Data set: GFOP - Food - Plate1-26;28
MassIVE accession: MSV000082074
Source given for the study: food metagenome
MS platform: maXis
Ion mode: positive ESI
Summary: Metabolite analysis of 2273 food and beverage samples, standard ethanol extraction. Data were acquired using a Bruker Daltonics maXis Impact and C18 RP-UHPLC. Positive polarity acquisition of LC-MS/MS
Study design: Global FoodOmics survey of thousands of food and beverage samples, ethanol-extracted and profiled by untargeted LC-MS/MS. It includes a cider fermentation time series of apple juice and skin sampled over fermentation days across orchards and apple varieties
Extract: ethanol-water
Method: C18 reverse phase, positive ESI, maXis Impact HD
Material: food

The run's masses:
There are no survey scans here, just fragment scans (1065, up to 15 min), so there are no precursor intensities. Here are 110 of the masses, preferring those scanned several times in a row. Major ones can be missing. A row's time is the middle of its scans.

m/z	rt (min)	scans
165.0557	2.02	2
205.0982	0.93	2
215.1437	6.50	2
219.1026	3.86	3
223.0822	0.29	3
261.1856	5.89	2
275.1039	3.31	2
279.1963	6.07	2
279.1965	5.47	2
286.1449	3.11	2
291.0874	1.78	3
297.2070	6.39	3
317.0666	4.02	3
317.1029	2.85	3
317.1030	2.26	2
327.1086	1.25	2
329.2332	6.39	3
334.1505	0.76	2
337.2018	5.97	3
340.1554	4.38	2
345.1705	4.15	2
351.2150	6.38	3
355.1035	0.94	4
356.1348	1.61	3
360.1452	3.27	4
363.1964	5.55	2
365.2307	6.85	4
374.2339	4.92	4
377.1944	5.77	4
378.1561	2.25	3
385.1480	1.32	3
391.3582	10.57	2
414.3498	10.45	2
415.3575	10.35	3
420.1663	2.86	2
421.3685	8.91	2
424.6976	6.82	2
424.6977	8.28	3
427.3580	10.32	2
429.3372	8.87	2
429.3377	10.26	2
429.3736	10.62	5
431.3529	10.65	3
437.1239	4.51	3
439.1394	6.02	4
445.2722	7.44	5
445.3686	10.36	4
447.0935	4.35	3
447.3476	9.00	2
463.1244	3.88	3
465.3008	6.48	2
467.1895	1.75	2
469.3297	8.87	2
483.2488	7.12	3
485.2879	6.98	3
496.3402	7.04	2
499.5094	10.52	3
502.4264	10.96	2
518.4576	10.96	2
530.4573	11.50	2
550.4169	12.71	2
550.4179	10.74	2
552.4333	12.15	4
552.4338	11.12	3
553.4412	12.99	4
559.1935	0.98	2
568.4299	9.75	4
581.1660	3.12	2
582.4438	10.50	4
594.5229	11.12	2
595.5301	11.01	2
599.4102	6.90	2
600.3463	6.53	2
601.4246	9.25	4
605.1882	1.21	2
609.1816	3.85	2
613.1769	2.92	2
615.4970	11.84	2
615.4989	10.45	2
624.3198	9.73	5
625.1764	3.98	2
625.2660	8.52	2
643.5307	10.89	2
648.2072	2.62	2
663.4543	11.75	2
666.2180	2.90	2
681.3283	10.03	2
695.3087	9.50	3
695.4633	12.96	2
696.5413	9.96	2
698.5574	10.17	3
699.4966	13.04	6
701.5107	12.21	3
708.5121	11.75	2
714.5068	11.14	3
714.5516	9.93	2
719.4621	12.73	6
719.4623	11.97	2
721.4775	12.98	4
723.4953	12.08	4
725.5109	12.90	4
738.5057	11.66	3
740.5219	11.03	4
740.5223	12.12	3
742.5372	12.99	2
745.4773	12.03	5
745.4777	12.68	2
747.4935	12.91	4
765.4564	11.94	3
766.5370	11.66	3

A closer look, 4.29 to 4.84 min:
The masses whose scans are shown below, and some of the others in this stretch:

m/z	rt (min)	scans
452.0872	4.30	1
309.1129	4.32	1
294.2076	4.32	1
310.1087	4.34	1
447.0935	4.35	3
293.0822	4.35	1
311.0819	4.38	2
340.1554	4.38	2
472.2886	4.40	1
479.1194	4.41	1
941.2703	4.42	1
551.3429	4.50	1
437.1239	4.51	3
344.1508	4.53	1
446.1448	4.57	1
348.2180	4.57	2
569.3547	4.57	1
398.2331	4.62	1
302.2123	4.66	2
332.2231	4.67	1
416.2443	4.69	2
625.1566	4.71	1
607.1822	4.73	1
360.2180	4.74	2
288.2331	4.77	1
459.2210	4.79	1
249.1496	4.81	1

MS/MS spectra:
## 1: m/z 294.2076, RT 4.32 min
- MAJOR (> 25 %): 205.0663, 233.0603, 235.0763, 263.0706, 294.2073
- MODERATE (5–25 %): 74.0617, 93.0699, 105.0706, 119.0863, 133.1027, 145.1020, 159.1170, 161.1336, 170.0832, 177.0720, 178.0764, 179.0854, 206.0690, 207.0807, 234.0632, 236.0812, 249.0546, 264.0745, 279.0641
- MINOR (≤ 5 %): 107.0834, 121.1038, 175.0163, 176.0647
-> Ion formula probably C17H28NO3+. Some main peaks are unassigned, so the spectrum may be mixed.

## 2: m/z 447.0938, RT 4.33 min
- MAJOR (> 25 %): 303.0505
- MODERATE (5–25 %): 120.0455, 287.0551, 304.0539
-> Composition C21H19O11+; not identified further. Estimated probability 0.99. Likely class: Flavonoids.
Assigned peaks:
- 303.0505 C15H11O7+

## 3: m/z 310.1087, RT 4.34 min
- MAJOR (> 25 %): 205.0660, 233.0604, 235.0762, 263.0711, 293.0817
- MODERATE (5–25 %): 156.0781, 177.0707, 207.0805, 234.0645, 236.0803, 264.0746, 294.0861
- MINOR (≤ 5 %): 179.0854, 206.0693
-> Composition C18H16NO4+; not identified further. Estimated probability 0.99.
Assigned peaks:
- 177.0707 C14H9+
- 205.0660 C15H9O+
- 233.0604 C16H9O2+ loss of C2H7NO2
- 235.0762 C16H11O2+ loss of C2H5NO2
- 263.0711 C17H11O3+ loss of CH5NO
- 293.0817 C18H13O4+ loss of NH3

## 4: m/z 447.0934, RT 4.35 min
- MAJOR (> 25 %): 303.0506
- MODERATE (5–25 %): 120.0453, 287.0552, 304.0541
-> Composition C21H19O11+; not identified further. Estimated probability 0.99. Likely class: Flavonoids.
Assigned peaks:
- 303.0506 C15H11O7+

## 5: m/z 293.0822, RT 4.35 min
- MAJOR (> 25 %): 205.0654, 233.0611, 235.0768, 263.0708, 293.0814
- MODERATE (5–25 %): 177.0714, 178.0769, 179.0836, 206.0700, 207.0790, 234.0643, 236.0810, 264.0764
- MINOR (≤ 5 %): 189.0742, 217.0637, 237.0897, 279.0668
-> Likely formula C18H12O4 ([M+H]+, ion C18H13O4+). Estimated probability 0.84.
Assigned peaks:
- 177.0714 C14H9+
- 205.0654 C15H9O+ loss of C3H4O3
- 233.0611 C16H9O2+ loss of C2H4O2
- 235.0768 C16H11O2+ loss of C2H2O2
- 263.0708 C17H11O3+ loss of CH2O
- 293.0814 C18H13O4+ precursor

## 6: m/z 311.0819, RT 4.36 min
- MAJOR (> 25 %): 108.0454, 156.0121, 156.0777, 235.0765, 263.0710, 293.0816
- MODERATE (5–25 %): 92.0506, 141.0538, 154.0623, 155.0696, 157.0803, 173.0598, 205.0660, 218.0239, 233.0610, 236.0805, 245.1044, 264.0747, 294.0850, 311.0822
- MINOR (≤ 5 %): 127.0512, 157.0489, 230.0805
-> [M+H]+ of C12H14N4O4S; best candidate, uncertain: Sulfadimethoxine, COc1cc(NS(=O)(=O)c2ccc(N)cc2)nc(OC)n1. Estimated probability 0.60. Likely class: Benzene and substituted derivatives.
Candidates for C12H14N4O4S [M+H]+, with the chance of each:
- 0.60 Sulfadimethoxine, COc1cc(NS(=O)(=O)c2ccc(N)cc2)nc(OC)n1
- 0.16 Sulfadoxine, COc1ncnc(NS(=O)(=O)c2ccc(N)cc2)c1OC
- 0.14 sulphamoprine, COc1cc(OC)nc(NS(=O)(=O)c2ccc(N)cc2)n1
- 0.10 not listed
Assigned peaks:
- 92.0506 C6H6N+
- 108.0454 C6H6NO+
- 127.0512 C5H7N2O2+
- 154.0623 C6H8N3O2+
- 156.0121 C6H6NO2S+
- 156.0777 C6H10N3O2+
- 218.0239 C6H8N3O4S+ loss of C6H7N
- 233.0610 C8H13N2O4S+ loss of C4H2N2
- 245.1044 C12H13N4O2+ loss of H2O2S
- 311.0822 C12H15N4O4S+ precursor

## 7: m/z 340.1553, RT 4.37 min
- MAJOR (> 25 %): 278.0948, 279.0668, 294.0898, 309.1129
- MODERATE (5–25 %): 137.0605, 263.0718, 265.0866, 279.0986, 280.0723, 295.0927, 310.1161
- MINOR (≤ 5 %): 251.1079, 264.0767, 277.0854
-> Level 2: Nantenine | C20H21NO4 | [M+H]+ | COc1cc2c3c(c1OC)-c1cc4c(cc1CC3N(C)CC2)OCO4. Compound class: Alkaloids and derivatives / Aporphines.
Assigned peaks:
- 251.1079 C17H15O2+ loss of C3H7NO2
- 263.0718 C17H11O3+
- 265.0866 C17H13O3+ loss of C3H9NO
- 278.0948 C18H14O3+•
- 294.0898 C18H14O4+•
- 309.1129 C19H17O4+ loss of CH5N

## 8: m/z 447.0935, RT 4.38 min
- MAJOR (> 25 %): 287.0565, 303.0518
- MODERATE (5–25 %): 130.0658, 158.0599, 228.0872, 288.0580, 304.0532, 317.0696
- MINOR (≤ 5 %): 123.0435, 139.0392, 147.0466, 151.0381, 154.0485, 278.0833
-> Composition C21H19O11+; not identified further. Estimated probability 0.97. Likely class: Flavonoids.
Assigned peaks:
- 139.0392 C7H7O3+
- 287.0565 C15H11O6+
- 303.0518 C15H11O7+

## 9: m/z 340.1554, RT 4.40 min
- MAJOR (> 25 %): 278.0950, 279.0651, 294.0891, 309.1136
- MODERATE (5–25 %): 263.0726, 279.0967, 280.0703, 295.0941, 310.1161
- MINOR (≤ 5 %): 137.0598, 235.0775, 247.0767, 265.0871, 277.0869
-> [M+H]+ of Nantenine (C20H21NO4); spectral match. COc1cc2c3c(c1OC)-c1cc4c(cc1CC3N(C)CC2)OCO4. Belongs to Alkaloids and derivatives / Aporphines.
Assigned peaks:
- 235.0775 C16H11O2+
- 247.0767 C17H11O2+
- 263.0726 C17H11O3+
- 265.0871 C17H13O3+ loss of C3H9NO
- 277.0869 C18H13O3+
- 278.0950 C18H14O3+•
- 294.0891 C18H14O4+•
- 309.1136 C19H17O4+ loss of CH5N

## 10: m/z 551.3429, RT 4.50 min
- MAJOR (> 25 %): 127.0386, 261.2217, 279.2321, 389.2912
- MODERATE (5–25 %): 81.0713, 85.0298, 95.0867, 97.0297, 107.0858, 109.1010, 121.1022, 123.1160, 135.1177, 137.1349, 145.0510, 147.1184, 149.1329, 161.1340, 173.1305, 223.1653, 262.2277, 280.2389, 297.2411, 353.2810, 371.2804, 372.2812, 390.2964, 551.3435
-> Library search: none. No confident formula. Mass differences fit C6H10O5 to 389.2912, C6H12O6 to 371.2804. By mass alone: 161.1340 C12H17+, 149.1329 C11H17+, 147.1184 C11H15+, 135.1177 C10H15+, 121.1022 C9H13+, 109.1010 C8H13+, 107.0858 C8H11+, 97.0297 C5H5O2+, 95.0867 C7H11+.

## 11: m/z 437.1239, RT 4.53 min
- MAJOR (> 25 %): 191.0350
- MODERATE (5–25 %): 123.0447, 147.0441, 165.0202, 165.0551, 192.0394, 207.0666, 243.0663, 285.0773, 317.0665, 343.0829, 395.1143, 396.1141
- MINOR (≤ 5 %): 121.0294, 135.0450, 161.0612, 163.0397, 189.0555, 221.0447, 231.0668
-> Likely formula C24H20O8 ([M+H]+, ion C24H21O8+). Estimated probability 0.97. Likely class: Flavonoids.
Assigned peaks:
- 123.0447 C7H7O2+
- 147.0441 C9H7O2+
- 163.0397 C9H7O3+
- 165.0202 C8H5O4+
- 165.0551 C9H9O3+
- 191.0350 C10H7O4+
- 207.0666 C11H11O4+
- 221.0447 C11H9O5+
- 231.0668 C13H11O4+
- 243.0663 C14H11O4+
- 285.0773 C16H13O5+
- 317.0665 C16H13O7+
- 343.0829 C18H15O7+ loss of C6H6O
- 395.1143 C22H19O7+ loss of C2H2O

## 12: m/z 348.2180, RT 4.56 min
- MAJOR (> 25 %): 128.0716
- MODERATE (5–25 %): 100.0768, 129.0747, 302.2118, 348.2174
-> Likely formula C20H29NO4 ([M+H]+, ion C20H30NO4+). Estimated probability 0.87. Likely class: Prenol lipids.
Candidates for C20H29NO4 [M+H]+, with the chance of each:
- 0.29 C=C1CCCC2(C)CC3OC(=O)C(CN4CCCC4C(=O)O)C3CC12
- 0.22 CC1=CC2OC(=O)C(CN3CCCC3C(=O)O)C2CCC(C)=CCC1
- 0.49 not listed
Assigned peaks:
- 100.0768 C5H10NO+
- 128.0716 C6H10NO2+
- 302.2118 C19H28NO2+ loss of CH2O2
- 348.2174 C20H30NO4+ precursor

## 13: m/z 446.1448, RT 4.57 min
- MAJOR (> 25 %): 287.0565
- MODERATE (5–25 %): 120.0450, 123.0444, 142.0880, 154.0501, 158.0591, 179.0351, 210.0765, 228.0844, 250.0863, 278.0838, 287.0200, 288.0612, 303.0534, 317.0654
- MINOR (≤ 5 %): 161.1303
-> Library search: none. No confident formula. By mass alone: 142.0880 C7H12NO2+.

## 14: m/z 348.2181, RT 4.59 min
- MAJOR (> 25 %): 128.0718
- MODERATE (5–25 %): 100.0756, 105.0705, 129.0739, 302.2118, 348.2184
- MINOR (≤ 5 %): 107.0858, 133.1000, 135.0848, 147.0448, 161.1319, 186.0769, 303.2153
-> Likely formula C20H29NO4 ([M+H]+, ion C20H30NO4+). Estimated probability 0.87. Likely class: Prenol lipids.
Candidates for C20H29NO4 [M+H]+, with the chance of each:
- 0.29 C=C1CCCC2(C)CC3OC(=O)C(CN4CCCC4C(=O)O)C3CC12
- 0.22 CC1=CC2OC(=O)C(CN3CCCC3C(=O)O)C2CCC(C)=CCC1
- 0.49 not listed
Assigned peaks:
- 100.0756 C5H10NO+
- 105.0705 C8H9+
- 107.0858 C8H11+
- 128.0718 C6H10NO2+
- 147.0448 C9H7O2+
- 186.0769 C8H12NO4+
- 302.2118 C19H28NO2+ loss of CH2O2
- 348.2184 C20H30NO4+ precursor

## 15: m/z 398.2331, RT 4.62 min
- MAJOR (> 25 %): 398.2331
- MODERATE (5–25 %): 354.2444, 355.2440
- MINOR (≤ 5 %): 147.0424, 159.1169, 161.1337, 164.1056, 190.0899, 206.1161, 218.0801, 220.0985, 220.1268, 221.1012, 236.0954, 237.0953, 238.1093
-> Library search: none. No confident formula. Mass differences fit CO2 to 354.2444. By mass alone: 161.1337 C12H17+.

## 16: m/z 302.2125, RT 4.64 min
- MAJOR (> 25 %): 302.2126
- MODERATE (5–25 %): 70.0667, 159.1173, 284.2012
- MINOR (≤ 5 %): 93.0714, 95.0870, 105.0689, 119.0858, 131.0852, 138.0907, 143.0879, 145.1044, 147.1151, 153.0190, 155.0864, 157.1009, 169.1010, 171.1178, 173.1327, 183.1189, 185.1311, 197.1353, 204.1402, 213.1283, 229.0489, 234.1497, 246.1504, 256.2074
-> Ion formula probably C19H28NO2+. Estimated probability 0.82.
Candidates for C19H27NO2 [M+H]+, with the chance of each:
- 0.15 CC12CCC(N)CC1=CC=C1C2CCC2(C)C(O)C(=O)CC12
- 0.13 CC12CCCCC1=CC=C1C2CCC2(C)C1CC(=O)C2(N)O
- 0.10 CC12CCC(O)CC1=CC=C1C2CCC2(C)C(N)C(=O)CC12
- 0.62 not listed
Assigned peaks:
- 93.0714 C7H9+
- 95.0870 C7H11+
- 119.0858 C9H11+
- 155.0864 C12H11+
- 159.1173 C12H15+
- 171.1178 C13H15+
- 173.1327 C13H17+
- 183.1189 C14H15+
- 204.1402 C13H18NO+ loss of C6H10O
- 213.1283 C15H17O+ loss of C4H11NO
- 234.1497 C14H20NO2+ loss of C5H8
- 246.1504 C15H20NO2+ loss of C4H8
- 256.2074 C18H26N+ loss of CH2O2
- 284.2012 C19H26NO+ loss of H2O
- 302.2126 C19H28NO2+ precursor

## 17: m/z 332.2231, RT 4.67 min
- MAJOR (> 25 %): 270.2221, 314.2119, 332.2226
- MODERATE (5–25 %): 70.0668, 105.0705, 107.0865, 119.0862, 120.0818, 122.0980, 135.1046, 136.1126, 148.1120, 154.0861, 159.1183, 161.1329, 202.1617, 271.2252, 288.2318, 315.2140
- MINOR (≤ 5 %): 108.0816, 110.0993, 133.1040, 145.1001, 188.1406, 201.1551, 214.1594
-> Composition C20H30NO3+; not identified further. Estimated probability 0.93.
Assigned peaks:
- 105.0705 C8H9+
- 107.0865 C8H11+
- 108.0816 C7H10N+
- 119.0862 C9H11+
- 120.0818 C8H10N+
- 122.0980 C8H12N+
- 135.1046 C9H13N+•
- 136.1126 C9H14N+
- 159.1183 C12H15+
- 161.1329 C12H17+
- 270.2221 C19H28N+ loss of CH2O3
- 314.2119 C20H28NO2+ loss of H2O
- 332.2226 C20H30NO3+ precursor

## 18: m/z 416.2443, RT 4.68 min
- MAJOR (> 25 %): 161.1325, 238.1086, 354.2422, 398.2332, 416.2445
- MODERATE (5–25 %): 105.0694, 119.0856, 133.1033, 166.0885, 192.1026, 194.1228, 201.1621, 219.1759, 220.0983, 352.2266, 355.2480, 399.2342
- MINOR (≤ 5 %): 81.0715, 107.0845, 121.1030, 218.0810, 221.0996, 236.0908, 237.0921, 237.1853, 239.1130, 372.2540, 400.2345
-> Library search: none. No confident formula. By mass alone: 119.0856 C9H11+.

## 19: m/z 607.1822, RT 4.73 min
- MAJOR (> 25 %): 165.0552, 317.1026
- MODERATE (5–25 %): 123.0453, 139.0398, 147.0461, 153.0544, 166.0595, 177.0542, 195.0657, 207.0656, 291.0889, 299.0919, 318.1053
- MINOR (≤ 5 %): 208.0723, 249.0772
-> Composition C32H31O12+; not identified further. Estimated probability 0.97. Likely class: Flavonoids.
Assigned peaks:
- 123.0453 C7H7O2+
- 139.0398 C7H7O3+
- 165.0552 C9H9O3+
- 195.0657 C10H11O4+
- 207.0656 C11H11O4+
- 249.0772 C13H13O5+
- 291.0889 C15H15O6+
- 299.0919 C17H15O5+
- 317.1026 C17H17O6+

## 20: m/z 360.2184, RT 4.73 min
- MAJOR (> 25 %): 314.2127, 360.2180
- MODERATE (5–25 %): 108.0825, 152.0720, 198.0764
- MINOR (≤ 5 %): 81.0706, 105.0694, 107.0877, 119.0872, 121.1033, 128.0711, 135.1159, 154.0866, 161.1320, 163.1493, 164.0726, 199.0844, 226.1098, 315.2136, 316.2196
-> Ion formula probably C21H30NO4+. Estimated probability 0.75.
Assigned peaks:
- 119.0872 C9H11+
- 152.0720 C8H10NO2+
- 154.0866 C8H12NO2+
- 163.1493 C12H19+
- 164.0726 C9H10NO2+
- 198.0764 C9H12NO4+
- 314.2127 C20H28NO2+ loss of CH2O2
- 360.2180 C21H30NO4+ precursor

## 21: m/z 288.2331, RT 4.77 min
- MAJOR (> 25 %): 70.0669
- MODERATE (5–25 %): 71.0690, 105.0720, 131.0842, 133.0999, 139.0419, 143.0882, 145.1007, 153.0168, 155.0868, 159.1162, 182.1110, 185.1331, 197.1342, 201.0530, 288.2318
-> Ion formula probably C19H30NO+.

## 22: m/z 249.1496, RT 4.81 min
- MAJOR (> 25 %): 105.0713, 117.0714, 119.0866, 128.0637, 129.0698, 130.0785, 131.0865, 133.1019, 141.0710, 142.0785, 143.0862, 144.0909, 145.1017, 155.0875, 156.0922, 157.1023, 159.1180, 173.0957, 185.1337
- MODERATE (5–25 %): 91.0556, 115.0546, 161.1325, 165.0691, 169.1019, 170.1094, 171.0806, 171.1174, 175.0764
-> Likely formula C15H20O3 ([M+H]+, ion C15H21O3+). Estimated probability 0.92. Likely class: Prenol lipids.
Assigned peaks:
- 91.0556 C7H7+
- 105.0713 C8H9+
- 115.0546 C9H7+
- 117.0714 C9H9+
- 119.0866 C9H11+
- 128.0637 C10H8+•
- 129.0698 C10H9+
- 130.0785 C10H10+•
- 131.0865 C10H11+
- 133.1019 C10H13+
- 142.0785 C11H10+•
- 143.0862 C11H11+
- 145.1017 C11H13+
- 157.1023 C12H13+ loss of C3H8O3
- 159.1180 C12H15+ loss of C3H6O3
- 161.1325 C12H17+ loss of C3H4O3
- 169.1019 C13H13+
- 170.1094 C13H14+•
- 171.0806 C12H11O+
- 171.1174 C13H15+ loss of C2H6O3
- 175.0764 C11H11O2+ loss of C4H10O
- 185.1337 C14H17+ loss of CH2O2 + H2O

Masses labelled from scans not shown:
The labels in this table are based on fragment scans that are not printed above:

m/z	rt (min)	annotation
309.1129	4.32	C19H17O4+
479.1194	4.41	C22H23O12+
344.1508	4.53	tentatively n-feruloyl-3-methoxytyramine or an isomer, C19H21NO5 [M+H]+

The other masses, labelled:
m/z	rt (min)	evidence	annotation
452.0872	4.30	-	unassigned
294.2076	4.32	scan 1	tentatively C17H28NO3+ (the spectrum may be mixed)
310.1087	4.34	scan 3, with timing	probably [M+NH4]+ of the molecule that gives 293.0822 (C18H12O4)
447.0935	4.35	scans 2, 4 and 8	C21H19O11+
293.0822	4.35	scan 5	probably C18H12O4 [M+H]+
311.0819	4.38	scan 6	tentatively Sulfadimethoxine, C12H14N4O4S [M+H]+, often an added standard
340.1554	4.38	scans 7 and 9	putatively Nantenine, C20H21NO4 [M+H]+
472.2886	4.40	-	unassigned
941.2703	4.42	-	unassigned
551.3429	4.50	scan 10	unassigned
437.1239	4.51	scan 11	probably C24H20O8 [M+H]+
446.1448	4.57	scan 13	unassigned
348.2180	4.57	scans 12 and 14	probably C20H29NO4 [M+H]+
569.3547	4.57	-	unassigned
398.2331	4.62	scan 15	unassigned
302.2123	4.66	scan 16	tentatively C19H28NO2+
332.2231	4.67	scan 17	C20H30NO3+
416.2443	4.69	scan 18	unassigned
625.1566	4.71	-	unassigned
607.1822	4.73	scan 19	C32H31O12+
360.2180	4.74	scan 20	tentatively C21H30NO4+
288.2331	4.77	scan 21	tentatively C19H30NO+
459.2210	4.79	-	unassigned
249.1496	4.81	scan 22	probably C15H20O3 [M+H]+

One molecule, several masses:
- At 4.35 min, 2 masses probably come from one molecule, C18H12O4: 293.0822 [M+H]+ and 310.1087 [M+NH4]+.